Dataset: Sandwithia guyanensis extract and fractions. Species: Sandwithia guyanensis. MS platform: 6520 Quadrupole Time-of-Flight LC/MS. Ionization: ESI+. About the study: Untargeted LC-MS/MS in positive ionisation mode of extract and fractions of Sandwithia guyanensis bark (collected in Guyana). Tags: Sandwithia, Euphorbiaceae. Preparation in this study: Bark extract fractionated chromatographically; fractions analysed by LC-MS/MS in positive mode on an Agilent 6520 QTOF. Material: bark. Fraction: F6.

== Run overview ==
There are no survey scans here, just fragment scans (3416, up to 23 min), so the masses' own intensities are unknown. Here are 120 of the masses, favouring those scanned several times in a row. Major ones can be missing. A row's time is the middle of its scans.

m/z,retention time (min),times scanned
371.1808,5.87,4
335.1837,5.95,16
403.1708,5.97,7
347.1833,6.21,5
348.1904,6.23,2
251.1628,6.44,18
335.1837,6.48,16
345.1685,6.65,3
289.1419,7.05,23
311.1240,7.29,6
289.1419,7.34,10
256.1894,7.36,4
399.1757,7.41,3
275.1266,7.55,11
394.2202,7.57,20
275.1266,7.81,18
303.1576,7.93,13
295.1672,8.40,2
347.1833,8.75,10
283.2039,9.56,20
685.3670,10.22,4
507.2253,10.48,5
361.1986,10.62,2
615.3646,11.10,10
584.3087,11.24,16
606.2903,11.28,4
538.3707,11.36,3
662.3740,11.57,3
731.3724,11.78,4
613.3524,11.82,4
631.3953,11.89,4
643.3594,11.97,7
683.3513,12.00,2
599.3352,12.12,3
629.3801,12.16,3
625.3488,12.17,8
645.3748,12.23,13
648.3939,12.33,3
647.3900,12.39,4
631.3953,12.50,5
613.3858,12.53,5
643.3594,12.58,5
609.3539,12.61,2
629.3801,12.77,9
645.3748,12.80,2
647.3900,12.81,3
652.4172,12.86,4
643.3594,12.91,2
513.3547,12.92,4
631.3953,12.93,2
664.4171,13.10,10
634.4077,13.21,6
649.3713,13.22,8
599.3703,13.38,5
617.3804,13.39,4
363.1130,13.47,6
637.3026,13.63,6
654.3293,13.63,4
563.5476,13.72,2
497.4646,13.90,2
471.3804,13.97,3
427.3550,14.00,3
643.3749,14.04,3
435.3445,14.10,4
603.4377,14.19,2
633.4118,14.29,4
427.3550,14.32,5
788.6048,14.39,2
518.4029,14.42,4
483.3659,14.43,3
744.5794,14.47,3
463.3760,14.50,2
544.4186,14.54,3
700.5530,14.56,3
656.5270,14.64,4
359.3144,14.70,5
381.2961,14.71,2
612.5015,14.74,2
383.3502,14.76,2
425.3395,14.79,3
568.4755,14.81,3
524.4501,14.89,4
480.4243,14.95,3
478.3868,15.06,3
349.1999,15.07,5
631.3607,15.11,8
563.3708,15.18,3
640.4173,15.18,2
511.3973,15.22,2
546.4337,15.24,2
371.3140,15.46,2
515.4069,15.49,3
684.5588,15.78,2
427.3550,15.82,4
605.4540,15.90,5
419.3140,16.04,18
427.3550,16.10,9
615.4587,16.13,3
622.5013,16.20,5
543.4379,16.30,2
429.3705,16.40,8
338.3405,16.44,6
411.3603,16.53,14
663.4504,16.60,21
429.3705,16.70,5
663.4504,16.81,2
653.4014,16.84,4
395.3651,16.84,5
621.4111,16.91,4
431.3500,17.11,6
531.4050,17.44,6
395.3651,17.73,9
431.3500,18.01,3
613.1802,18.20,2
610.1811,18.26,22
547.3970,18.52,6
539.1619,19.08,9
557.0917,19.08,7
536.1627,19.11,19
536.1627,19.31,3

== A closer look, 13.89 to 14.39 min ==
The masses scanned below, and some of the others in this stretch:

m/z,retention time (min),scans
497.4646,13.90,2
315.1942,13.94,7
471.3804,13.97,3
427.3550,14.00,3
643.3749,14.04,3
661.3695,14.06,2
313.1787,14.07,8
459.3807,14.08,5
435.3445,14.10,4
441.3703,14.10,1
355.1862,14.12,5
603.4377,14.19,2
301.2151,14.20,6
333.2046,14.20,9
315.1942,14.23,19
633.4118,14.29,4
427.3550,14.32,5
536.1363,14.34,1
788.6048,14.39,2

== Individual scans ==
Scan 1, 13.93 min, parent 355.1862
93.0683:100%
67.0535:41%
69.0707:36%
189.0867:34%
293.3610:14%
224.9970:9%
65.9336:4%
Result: Ion formula C20H28NaO4+; adduct and structure open. Another ion of the same compound would help confirm this.
Peak assignments:
  m/z 67.0535 C5H7+
  m/z 69.0707 C5H9+

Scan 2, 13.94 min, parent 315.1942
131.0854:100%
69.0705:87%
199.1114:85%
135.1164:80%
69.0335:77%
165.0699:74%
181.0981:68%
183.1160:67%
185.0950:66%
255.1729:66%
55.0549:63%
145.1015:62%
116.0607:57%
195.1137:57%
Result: Ion formula C20H27O3+; adduct and structure open.
Peak assignments:
  m/z 55.0549 C4H7+
  m/z 69.0335 C4H5O+
  m/z 69.0705 C5H9+
  m/z 131.0854 C10H11+ (loss of C10H16O3)
  m/z 135.1164 C10H15+ (loss of C10H12O3)
  m/z 145.1015 C11H13+ (loss of C9H14O3)
  m/z 165.0699 C13H9+
  m/z 183.1160 C14H15+ (loss of C6H12O3)
  m/z 199.1114 C14H15O+ (loss of C6H12O2)

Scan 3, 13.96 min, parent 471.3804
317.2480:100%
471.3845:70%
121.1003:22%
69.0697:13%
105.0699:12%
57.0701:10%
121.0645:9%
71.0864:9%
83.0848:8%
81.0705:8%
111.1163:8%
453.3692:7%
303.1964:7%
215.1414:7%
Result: Best ion formula, uncertain: C31H51O3+.
Peak assignments:
  m/z 57.0701 C4H9+
  m/z 69.0697 C5H9+
  m/z 71.0864 C5H11+
  m/z 81.0705 C6H9+
  m/z 83.0848 C6H11+
  m/z 105.0699 C8H9+
  m/z 111.1163 C8H15+
  m/z 121.0645 C8H9O+
  m/z 303.1964 C19H27O3+ (loss of C12H24)
  m/z 317.2480 C21H33O2+ (loss of C10H18O)
  m/z 471.3845 C31H51O3+ precursor

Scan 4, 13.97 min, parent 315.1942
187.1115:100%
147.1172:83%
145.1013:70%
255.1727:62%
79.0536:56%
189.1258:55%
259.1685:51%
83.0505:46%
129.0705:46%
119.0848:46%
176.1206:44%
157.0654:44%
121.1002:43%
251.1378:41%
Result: Ion formula C20H27O3+; adduct and structure open.
Peak assignments:
  m/z 79.0536 C6H7+
  m/z 119.0848 C9H11+ (loss of C11H16O3)
  m/z 129.0705 C10H9+ (loss of C10H18O3)
  m/z 145.1013 C11H13+ (loss of C9H14O3)
  m/z 147.1172 C11H15+ (loss of C9H12O3)
  m/z 157.0654 C11H9O+ (loss of C9H18O2)
  m/z 176.1206 C12H16O+•
  m/z 187.1115 C13H15O+ (loss of C7H12O2)
  m/z 259.1685 C17H23O2+ (loss of C3H4O)

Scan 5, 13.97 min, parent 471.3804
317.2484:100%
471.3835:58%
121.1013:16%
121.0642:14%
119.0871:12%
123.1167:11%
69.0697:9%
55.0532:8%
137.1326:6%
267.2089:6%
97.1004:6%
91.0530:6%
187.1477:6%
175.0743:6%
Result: Best ion formula, uncertain: C31H51O3+.
Peak assignments:
  m/z 69.0697 C5H9+
  m/z 97.1004 C7H13+
  m/z 121.0642 C8H9O+
  m/z 123.1167 C9H15+
  m/z 137.1326 C10H17+
  m/z 187.1477 C14H19+
  m/z 317.2484 C21H33O2+ (loss of C10H18O)
  m/z 471.3835 C31H51O3+ precursor

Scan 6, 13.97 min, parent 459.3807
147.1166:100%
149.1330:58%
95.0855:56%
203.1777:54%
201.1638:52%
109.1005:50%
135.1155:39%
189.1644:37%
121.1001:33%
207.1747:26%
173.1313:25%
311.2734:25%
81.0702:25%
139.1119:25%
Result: Likely formula C30H50O3 ([M+H]+, ion C30H51O3+).
Peak assignments:
  m/z 81.0702 C6H9+
  m/z 95.0855 C7H11+
  m/z 109.1005 C8H13+
  m/z 139.1119 C9H15O+
  m/z 147.1166 C11H15+
  m/z 149.1330 C11H17+
  m/z 189.1644 C14H21+
  m/z 201.1638 C15H21+
  m/z 207.1747 C14H23O+
  m/z 311.2734 C23H35+ (loss of C7H16O3)

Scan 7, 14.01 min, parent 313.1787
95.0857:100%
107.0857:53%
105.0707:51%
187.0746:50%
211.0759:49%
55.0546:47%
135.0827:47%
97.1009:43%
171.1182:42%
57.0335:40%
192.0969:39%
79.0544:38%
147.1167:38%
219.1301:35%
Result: Ion formula C20H25O3+; adduct and structure open.
Peak assignments:
  m/z 55.0546 C4H7+
  m/z 57.0335 C3H5O+
  m/z 79.0544 C6H7+
  m/z 95.0857 C7H11+
  m/z 97.1009 C7H13+
  m/z 105.0707 C8H9+
  m/z 107.0857 C8H11+
  m/z 147.1167 C11H15+ (loss of C9H10O3)
  m/z 187.0746 C12H11O2+ (loss of C8H14O)
  m/z 211.0759 C14H11O2+ (loss of C6H14O)

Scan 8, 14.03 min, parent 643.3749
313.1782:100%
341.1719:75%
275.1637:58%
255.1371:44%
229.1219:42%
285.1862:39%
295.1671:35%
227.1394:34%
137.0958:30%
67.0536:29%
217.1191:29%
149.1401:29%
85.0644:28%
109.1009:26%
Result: By mass alone: 149.1401 C5H17N4O+, 109.1009 C8H13+, 67.0536 C5H7+.

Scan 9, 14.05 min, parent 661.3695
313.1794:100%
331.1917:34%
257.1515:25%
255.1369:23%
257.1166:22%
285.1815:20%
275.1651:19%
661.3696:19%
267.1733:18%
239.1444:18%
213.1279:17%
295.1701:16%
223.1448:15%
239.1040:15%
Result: Best ion formula, uncertain: C40H53O8+.
Peak assignments:
  m/z 213.1279 C15H17O+
  m/z 257.1166 C16H17O3+
  m/z 267.1733 C19H23O+
  m/z 275.1651 C17H23O3+
  m/z 295.1701 C20H23O2+
  m/z 313.1794 C20H25O3+
  m/z 331.1917 C20H27O4+
  m/z 661.3696 C40H53O8+ precursor

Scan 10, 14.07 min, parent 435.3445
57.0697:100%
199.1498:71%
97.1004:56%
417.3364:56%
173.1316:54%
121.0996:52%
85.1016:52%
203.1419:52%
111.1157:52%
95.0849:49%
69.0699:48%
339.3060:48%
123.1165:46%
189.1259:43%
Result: Ion formula C27H47O4+; adduct and structure open.
Peak assignments:
  m/z 57.0697 C4H9+
  m/z 69.0699 C5H9+
  m/z 85.1016 C6H13+
  m/z 95.0849 C7H11+
  m/z 97.1004 C7H13+
  m/z 123.1165 C9H15+
  m/z 173.1316 C13H17+
  m/z 339.3060 C25H39+
  m/z 417.3364 C27H45O3+ (loss of H2O)

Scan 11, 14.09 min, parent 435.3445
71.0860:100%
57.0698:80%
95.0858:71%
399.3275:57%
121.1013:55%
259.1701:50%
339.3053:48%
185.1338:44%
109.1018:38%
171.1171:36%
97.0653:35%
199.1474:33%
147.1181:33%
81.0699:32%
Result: Best ion formula, uncertain: C27H47O4+.
Peak assignments:
  m/z 57.0698 C4H9+
  m/z 71.0860 C5H11+
  m/z 81.0699 C6H9+
  m/z 95.0858 C7H11+
  m/z 97.0653 C6H9O+
  m/z 109.1018 C8H13+
  m/z 171.1171 C13H15+
  m/z 199.1474 C15H19+
  m/z 339.3053 C25H39+
  m/z 399.3275 C27H43O2+ (loss of 2 H2O)

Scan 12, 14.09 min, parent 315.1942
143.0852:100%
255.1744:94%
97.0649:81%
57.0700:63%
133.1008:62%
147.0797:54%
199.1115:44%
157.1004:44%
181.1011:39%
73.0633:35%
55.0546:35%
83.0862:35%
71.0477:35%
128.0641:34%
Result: Ion formula C20H27O3+; adduct and structure open.
Structure candidates, most likely first:
  (17-methoxy-15-oxoheptadec-9-en-11,13-diyn-8-yl) acetate, CCCCCCCC(C=CC#CC#CC(=O)CCOC)OC(C)=O as [M+H-H2O]+ (4%)
  C=CC(O)C#CC#CC(O)C=CCCCCCCCCOC(C)=O as [M+H-H2O]+ (4%)
  Gestadienol, CC(=O)C1(O)CCC2C3C=CC4=CC(=O)CCC4C3CCC21C as [M+H]+ (3%)
  other (89%)
Peak assignments:
  m/z 55.0546 C4H7+
  m/z 57.0700 C4H9+
  m/z 83.0862 C6H11+
  m/z 97.0649 C6H9O+
  m/z 133.1008 C10H13+ (loss of C10H14O3)
  m/z 143.0852 C11H11+ (loss of C9H16O3)
  m/z 147.0797 C10H11O+ (loss of C10H16O2)
  m/z 157.1004 C12H13+ (loss of C8H14O3)
  m/z 181.1011 C14H13+ (loss of C6H14O3)
  m/z 199.1115 C14H15O+ (loss of C6H12O2)
  m/z 255.1744 C18H23O+ (loss of C2H4O2)

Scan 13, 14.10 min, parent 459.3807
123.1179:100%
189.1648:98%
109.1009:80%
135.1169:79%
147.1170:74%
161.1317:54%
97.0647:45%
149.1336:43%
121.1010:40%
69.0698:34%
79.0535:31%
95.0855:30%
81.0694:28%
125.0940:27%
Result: Ion formula C30H51O3+; adduct and structure open. Likely class: Prenol lipids.
Peak assignments:
  m/z 69.0698 C5H9+
  m/z 79.0535 C6H7+
  m/z 81.0694 C6H9+
  m/z 95.0855 C7H11+
  m/z 97.0647 C6H9O+
  m/z 109.1009 C8H13+
  m/z 123.1179 C9H15+
  m/z 135.1169 C10H15+
  m/z 147.1170 C11H15+
  m/z 161.1317 C12H17+
  m/z 189.1648 C14H21+

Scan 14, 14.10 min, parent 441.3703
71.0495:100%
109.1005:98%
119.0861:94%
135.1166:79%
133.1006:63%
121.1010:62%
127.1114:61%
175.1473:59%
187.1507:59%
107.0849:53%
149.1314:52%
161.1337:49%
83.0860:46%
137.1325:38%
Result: Likely formula C30H48O2 ([M+H]+, ion C30H49O2+).
Peak assignments:
  m/z 71.0495 C4H7O+
  m/z 83.0860 C6H11+
  m/z 107.0849 C8H11+
  m/z 109.1005 C8H13+
  m/z 119.0861 C9H11+
  m/z 127.1114 C8H15O+
  m/z 133.1006 C10H13+
  m/z 135.1166 C10H15+
  m/z 137.1325 C10H17+
  m/z 175.1473 C13H19+

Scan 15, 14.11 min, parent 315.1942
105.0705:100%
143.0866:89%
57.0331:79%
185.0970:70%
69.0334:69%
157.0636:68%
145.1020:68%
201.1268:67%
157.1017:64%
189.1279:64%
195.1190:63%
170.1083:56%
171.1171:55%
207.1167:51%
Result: Ion formula C20H27O3+; adduct and structure open.
Peak assignments:
  m/z 57.0331 C3H5O+
  m/z 69.0334 C4H5O+
  m/z 105.0705 C8H9+
  m/z 145.1020 C11H13+ (loss of C9H14O3)
  m/z 157.1017 C12H13+ (loss of C8H14O3)
  m/z 170.1083 C13H14+•
  m/z 171.1171 C13H15+ (loss of C7H12O3)
  m/z 185.0970 C13H13O+ (loss of C7H14O2)
  m/z 189.1279 C13H17O+ (loss of C7H10O2)
  m/z 201.1268 C14H17O+ (loss of C6H10O2)

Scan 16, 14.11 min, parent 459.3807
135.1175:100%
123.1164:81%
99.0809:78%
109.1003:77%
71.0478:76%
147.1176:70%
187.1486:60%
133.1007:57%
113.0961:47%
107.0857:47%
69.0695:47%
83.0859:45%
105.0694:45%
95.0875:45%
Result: Ion formula C30H51O3+; adduct and structure open. Likely class: Prenol lipids.
Peak assignments:
  m/z 69.0695 C5H9+
  m/z 83.0859 C6H11+
  m/z 99.0809 C6H11O+
  m/z 105.0694 C8H9+
  m/z 107.0857 C8H11+
  m/z 109.1003 C8H13+
  m/z 113.0961 C7H13O+
  m/z 123.1164 C9H15+
  m/z 133.1007 C10H13+
  m/z 135.1175 C10H15+
  m/z 147.1176 C11H15+
  m/z 187.1486 C14H19+

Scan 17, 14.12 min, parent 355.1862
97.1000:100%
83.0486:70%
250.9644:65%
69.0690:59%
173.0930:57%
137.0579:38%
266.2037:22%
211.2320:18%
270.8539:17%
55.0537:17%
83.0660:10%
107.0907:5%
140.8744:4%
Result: Likely formula C20H28O4 ([M+Na]+, ion C20H28NaO4+). Another ion of the same compound would help confirm this.
Peak assignments:
  m/z 55.0537 C4H7+
  m/z 69.0690 C5H9+
  m/z 83.0486 C5H7O+
  m/z 137.0579 C6H10NaO2+
  m/z 173.0930 C10H14NaO+ (loss of C10H14O3)

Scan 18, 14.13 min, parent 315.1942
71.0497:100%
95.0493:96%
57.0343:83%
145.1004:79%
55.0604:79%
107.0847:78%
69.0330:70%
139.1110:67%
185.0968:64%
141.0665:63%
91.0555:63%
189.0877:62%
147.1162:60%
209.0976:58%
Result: Ion formula C20H27O3+; adduct and structure open.
Peak assignments:
  m/z 57.0343 C3H5O+
  m/z 69.0330 C4H5O+
  m/z 71.0497 C4H7O+
  m/z 95.0493 C6H7O+
  m/z 107.0847 C8H11+
  m/z 139.1110 C9H15O+ (loss of C11H12O2)
  m/z 145.1004 C11H13+ (loss of C9H14O3)
  m/z 147.1162 C11H15+ (loss of C9H12O3)
  m/z 185.0968 C13H13O+ (loss of C7H14O2)

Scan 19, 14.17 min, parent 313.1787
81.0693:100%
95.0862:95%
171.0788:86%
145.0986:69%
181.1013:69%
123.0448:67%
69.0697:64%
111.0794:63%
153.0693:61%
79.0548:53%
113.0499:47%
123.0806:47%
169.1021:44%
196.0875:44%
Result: Ion formula C20H25O3+; adduct and structure open.
Peak assignments:
  m/z 69.0697 C5H9+
  m/z 79.0548 C6H7+
  m/z 81.0693 C6H9+
  m/z 95.0862 C7H11+
  m/z 123.0448 C7H7O2+ (loss of C13H18O)
  m/z 123.0806 C8H11O+ (loss of C12H14O2)
  m/z 153.0693 C12H9+ (loss of C8H16O3)
  m/z 169.1021 C13H13+ (loss of C7H12O3)
  m/z 181.1013 C14H13+ (loss of C6H12O3)
  m/z 196.0875 C14H12O+•

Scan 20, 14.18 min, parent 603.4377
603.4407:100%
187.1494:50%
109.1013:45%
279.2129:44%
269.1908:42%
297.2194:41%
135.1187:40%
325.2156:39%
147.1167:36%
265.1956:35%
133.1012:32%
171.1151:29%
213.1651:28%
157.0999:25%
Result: Best ion formula, uncertain: C40H59O4+. Likely class: Prenol lipids.
Structure candidates for C40H58O4 [M+H]+, most likely first:
  Karpoxanthin, CC(C=CC=C(C)C=CC1=C(C)CC(O)CC1(C)C)=CC=CC=C(C)C=CC=C(C)C=CC1(O)C(C)(C)CC(O)CC1(C)O (11%)
  other (89%)
Peak assignments:
  m/z 109.1013 C8H13+
  m/z 133.1012 C10H13+
  m/z 147.1167 C11H15+
  m/z 265.1956 C20H25+
  m/z 269.1908 C19H25O+
  m/z 325.2156 C22H29O2+
  m/z 603.4407 C40H59O4+ precursor

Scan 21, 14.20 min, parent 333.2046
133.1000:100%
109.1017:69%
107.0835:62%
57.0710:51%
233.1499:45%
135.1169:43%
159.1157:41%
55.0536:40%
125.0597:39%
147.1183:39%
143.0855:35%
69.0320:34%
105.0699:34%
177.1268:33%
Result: Likely formula C20H28O4 ([M+H]+, ion C20H29O4+).

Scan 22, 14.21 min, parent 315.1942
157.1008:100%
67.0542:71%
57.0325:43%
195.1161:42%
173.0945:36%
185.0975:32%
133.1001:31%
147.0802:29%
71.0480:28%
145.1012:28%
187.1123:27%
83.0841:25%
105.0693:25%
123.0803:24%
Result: Ion formula C20H27O3+; adduct and structure open.
Peak assignments:
  m/z 67.0542 C5H7+
  m/z 105.0693 C8H9+
  m/z 123.0803 C8H11O+ (loss of C12H16O2)
  m/z 145.1012 C11H13+ (loss of C9H14O3)
  m/z 147.0802 C10H11O+ (loss of C10H16O2)
  m/z 157.1008 C12H13+ (loss of C8H14O3)
  m/z 187.1123 C13H15O+ (loss of C7H12O2)
  m/z 195.1161 C15H15+ (loss of C5H12O3)

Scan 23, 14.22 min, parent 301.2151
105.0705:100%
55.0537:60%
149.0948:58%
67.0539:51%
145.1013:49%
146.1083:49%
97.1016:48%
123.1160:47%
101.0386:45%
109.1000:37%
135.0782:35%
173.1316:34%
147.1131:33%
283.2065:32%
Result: Ion formula C20H29O2+; adduct and structure open.
Structure candidates for C20H28O2 [M+H]+, most likely first:
  19-Norprogesterone, CC(=O)C1CCC2C3CCC4=CC(=O)CCC4C3CCC12C (8%)
  Norgesterone, C=CC1(O)CCC2C3CCC4=C(CCC(=O)C4)C3CCC21C (6%)
  other (86%)
Peak assignments:
  m/z 55.0537 C4H7+
  m/z 67.0539 C5H7+
  m/z 97.1016 C7H13+
  m/z 101.0386 C8H5+
  m/z 105.0705 C8H9+ (loss of C12H20O2)
  m/z 123.1160 C9H15+ (loss of C11H14O2)
  m/z 145.1013 C11H13+ (loss of C9H16O2)
  m/z 146.1083 C11H14+•
  m/z 173.1316 C13H17+ (loss of C7H12O2)
  m/z 283.2065 C20H27O+ (loss of H2O)

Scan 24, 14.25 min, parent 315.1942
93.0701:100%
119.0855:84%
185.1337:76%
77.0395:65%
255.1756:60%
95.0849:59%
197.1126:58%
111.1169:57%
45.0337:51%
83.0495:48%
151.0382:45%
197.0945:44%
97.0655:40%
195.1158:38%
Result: Ion formula C20H27O3+; adduct and structure open.
Peak assignments:
  m/z 45.0337 C2H5O+
  m/z 77.0395 C6H5+
  m/z 83.0495 C5H7O+
  m/z 93.0701 C7H9+
  m/z 95.0849 C7H11+
  m/z 97.0655 C6H9O+
  m/z 111.1169 C8H15+
  m/z 119.0855 C9H11+ (loss of C11H16O3)
  m/z 151.0382 C8H7O3+ (loss of C12H20)
  m/z 255.1756 C18H23O+ (loss of C2H4O2)

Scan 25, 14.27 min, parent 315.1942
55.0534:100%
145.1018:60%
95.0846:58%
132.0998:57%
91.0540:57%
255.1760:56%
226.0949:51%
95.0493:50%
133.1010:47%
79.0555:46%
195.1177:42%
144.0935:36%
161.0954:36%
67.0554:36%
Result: Ion formula C20H27O3+; adduct and structure open.
Peak assignments:
  m/z 55.0534 C4H7+
  m/z 91.0540 C7H7+
  m/z 95.0493 C6H7O+
  m/z 95.0846 C7H11+
  m/z 133.1010 C10H13+ (loss of C10H14O3)
  m/z 144.0935 C11H12+•
  m/z 145.1018 C11H13+ (loss of C9H14O3)
  m/z 161.0954 C11H13O+ (loss of C9H14O2)
  m/z 195.1177 C15H15+ (loss of C5H12O3)

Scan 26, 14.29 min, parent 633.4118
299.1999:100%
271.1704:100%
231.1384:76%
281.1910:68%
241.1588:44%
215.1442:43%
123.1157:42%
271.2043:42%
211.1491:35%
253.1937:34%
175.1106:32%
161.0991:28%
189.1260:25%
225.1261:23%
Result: Ion formula C40H57O6+; adduct and structure open.
Peak assignments:
  m/z 211.1491 C16H19+
  m/z 231.1384 C15H19O2+
  m/z 241.1588 C17H21O+
  m/z 271.1704 C18H23O2+
  m/z 281.1910 C20H25O+
  m/z 299.1999 C20H27O2+

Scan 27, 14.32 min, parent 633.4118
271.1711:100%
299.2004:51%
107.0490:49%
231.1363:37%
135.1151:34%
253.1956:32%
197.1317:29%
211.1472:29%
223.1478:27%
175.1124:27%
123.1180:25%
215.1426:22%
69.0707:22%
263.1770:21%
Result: Best ion formula, uncertain: C40H57O6+.

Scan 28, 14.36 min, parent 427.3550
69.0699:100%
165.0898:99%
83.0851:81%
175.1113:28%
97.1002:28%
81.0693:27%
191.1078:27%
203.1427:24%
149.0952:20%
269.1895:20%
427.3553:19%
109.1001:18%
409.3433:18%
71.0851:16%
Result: Likely formula C29H46O2 ([M+H]+, ion C29H47O2+).
Structure candidates for C29H46O2 [M+H]+, most likely first:
  CC(C)=CCCC(C)=CCCC(C)CCCC1(C)CCc2c(C)c(O)c(C)c(C)c2O1 (13%)
  C=C(C)C(CC)CCC(C)C1CCC2C3C(=O)C=C4CC(O)CCC4(C)C3CCC12C (6%)
  C=C(CCC(C)C1CCC2C3C(=O)C=C4CC(O)CCC4(C)C3CCC12C)C(C)CC (5%)
  CC(=O)OC1=CCC2(C)C(=C1)CCC1C2CCC2(C)C(C(C)CCCC(C)C)CCC12 (4%)
  other (72%)
Peak assignments:
  m/z 69.0699 C5H9+
  m/z 71.0851 C5H11+
  m/z 81.0693 C6H9+
  m/z 83.0851 C6H11+
  m/z 97.1002 C7H13+
  m/z 149.0952 C10H13O+
  m/z 175.1113 C12H15O+
  m/z 203.1427 C14H19O+
  m/z 269.1895 C19H25O+ (loss of C10H22O)
  m/z 427.3553 C29H47O2+ precursor

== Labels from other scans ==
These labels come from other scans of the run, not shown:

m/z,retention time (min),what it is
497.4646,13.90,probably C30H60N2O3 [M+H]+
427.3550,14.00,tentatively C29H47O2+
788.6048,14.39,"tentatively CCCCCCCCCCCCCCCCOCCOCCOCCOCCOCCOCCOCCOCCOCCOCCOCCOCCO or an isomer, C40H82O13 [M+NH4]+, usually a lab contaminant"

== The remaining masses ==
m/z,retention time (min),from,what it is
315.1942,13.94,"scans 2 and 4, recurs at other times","C20H27O3+ (perhaps background, or a peak's tail)"
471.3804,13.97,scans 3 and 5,tentatively C31H51O3+
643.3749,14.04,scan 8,unknown
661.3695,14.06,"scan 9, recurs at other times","tentatively C40H53O8+ (perhaps background, or a peak's tail)"
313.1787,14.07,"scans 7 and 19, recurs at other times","C20H25O3+ (perhaps background, or a peak's tail)"
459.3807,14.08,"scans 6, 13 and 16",probably C30H50O3 [M+H]+
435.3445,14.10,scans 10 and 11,C27H47O4+
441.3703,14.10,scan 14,probably C30H48O2 [M+H]+
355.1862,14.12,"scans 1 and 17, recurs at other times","probably C20H28O4 [M+Na]+ (perhaps background, or a peak's tail)"
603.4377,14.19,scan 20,tentatively C40H59O4+
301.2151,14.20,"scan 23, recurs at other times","C20H29O2+ (perhaps background, or a peak's tail)"
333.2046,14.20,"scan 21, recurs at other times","probably C20H28O4 [M+H]+ (perhaps background, or a peak's tail)"
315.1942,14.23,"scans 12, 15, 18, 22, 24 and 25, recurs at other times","C20H27O3+ (perhaps background, or a peak's tail)"
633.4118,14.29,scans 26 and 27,C40H57O6+
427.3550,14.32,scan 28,probably C29H46O2 [M+H]+
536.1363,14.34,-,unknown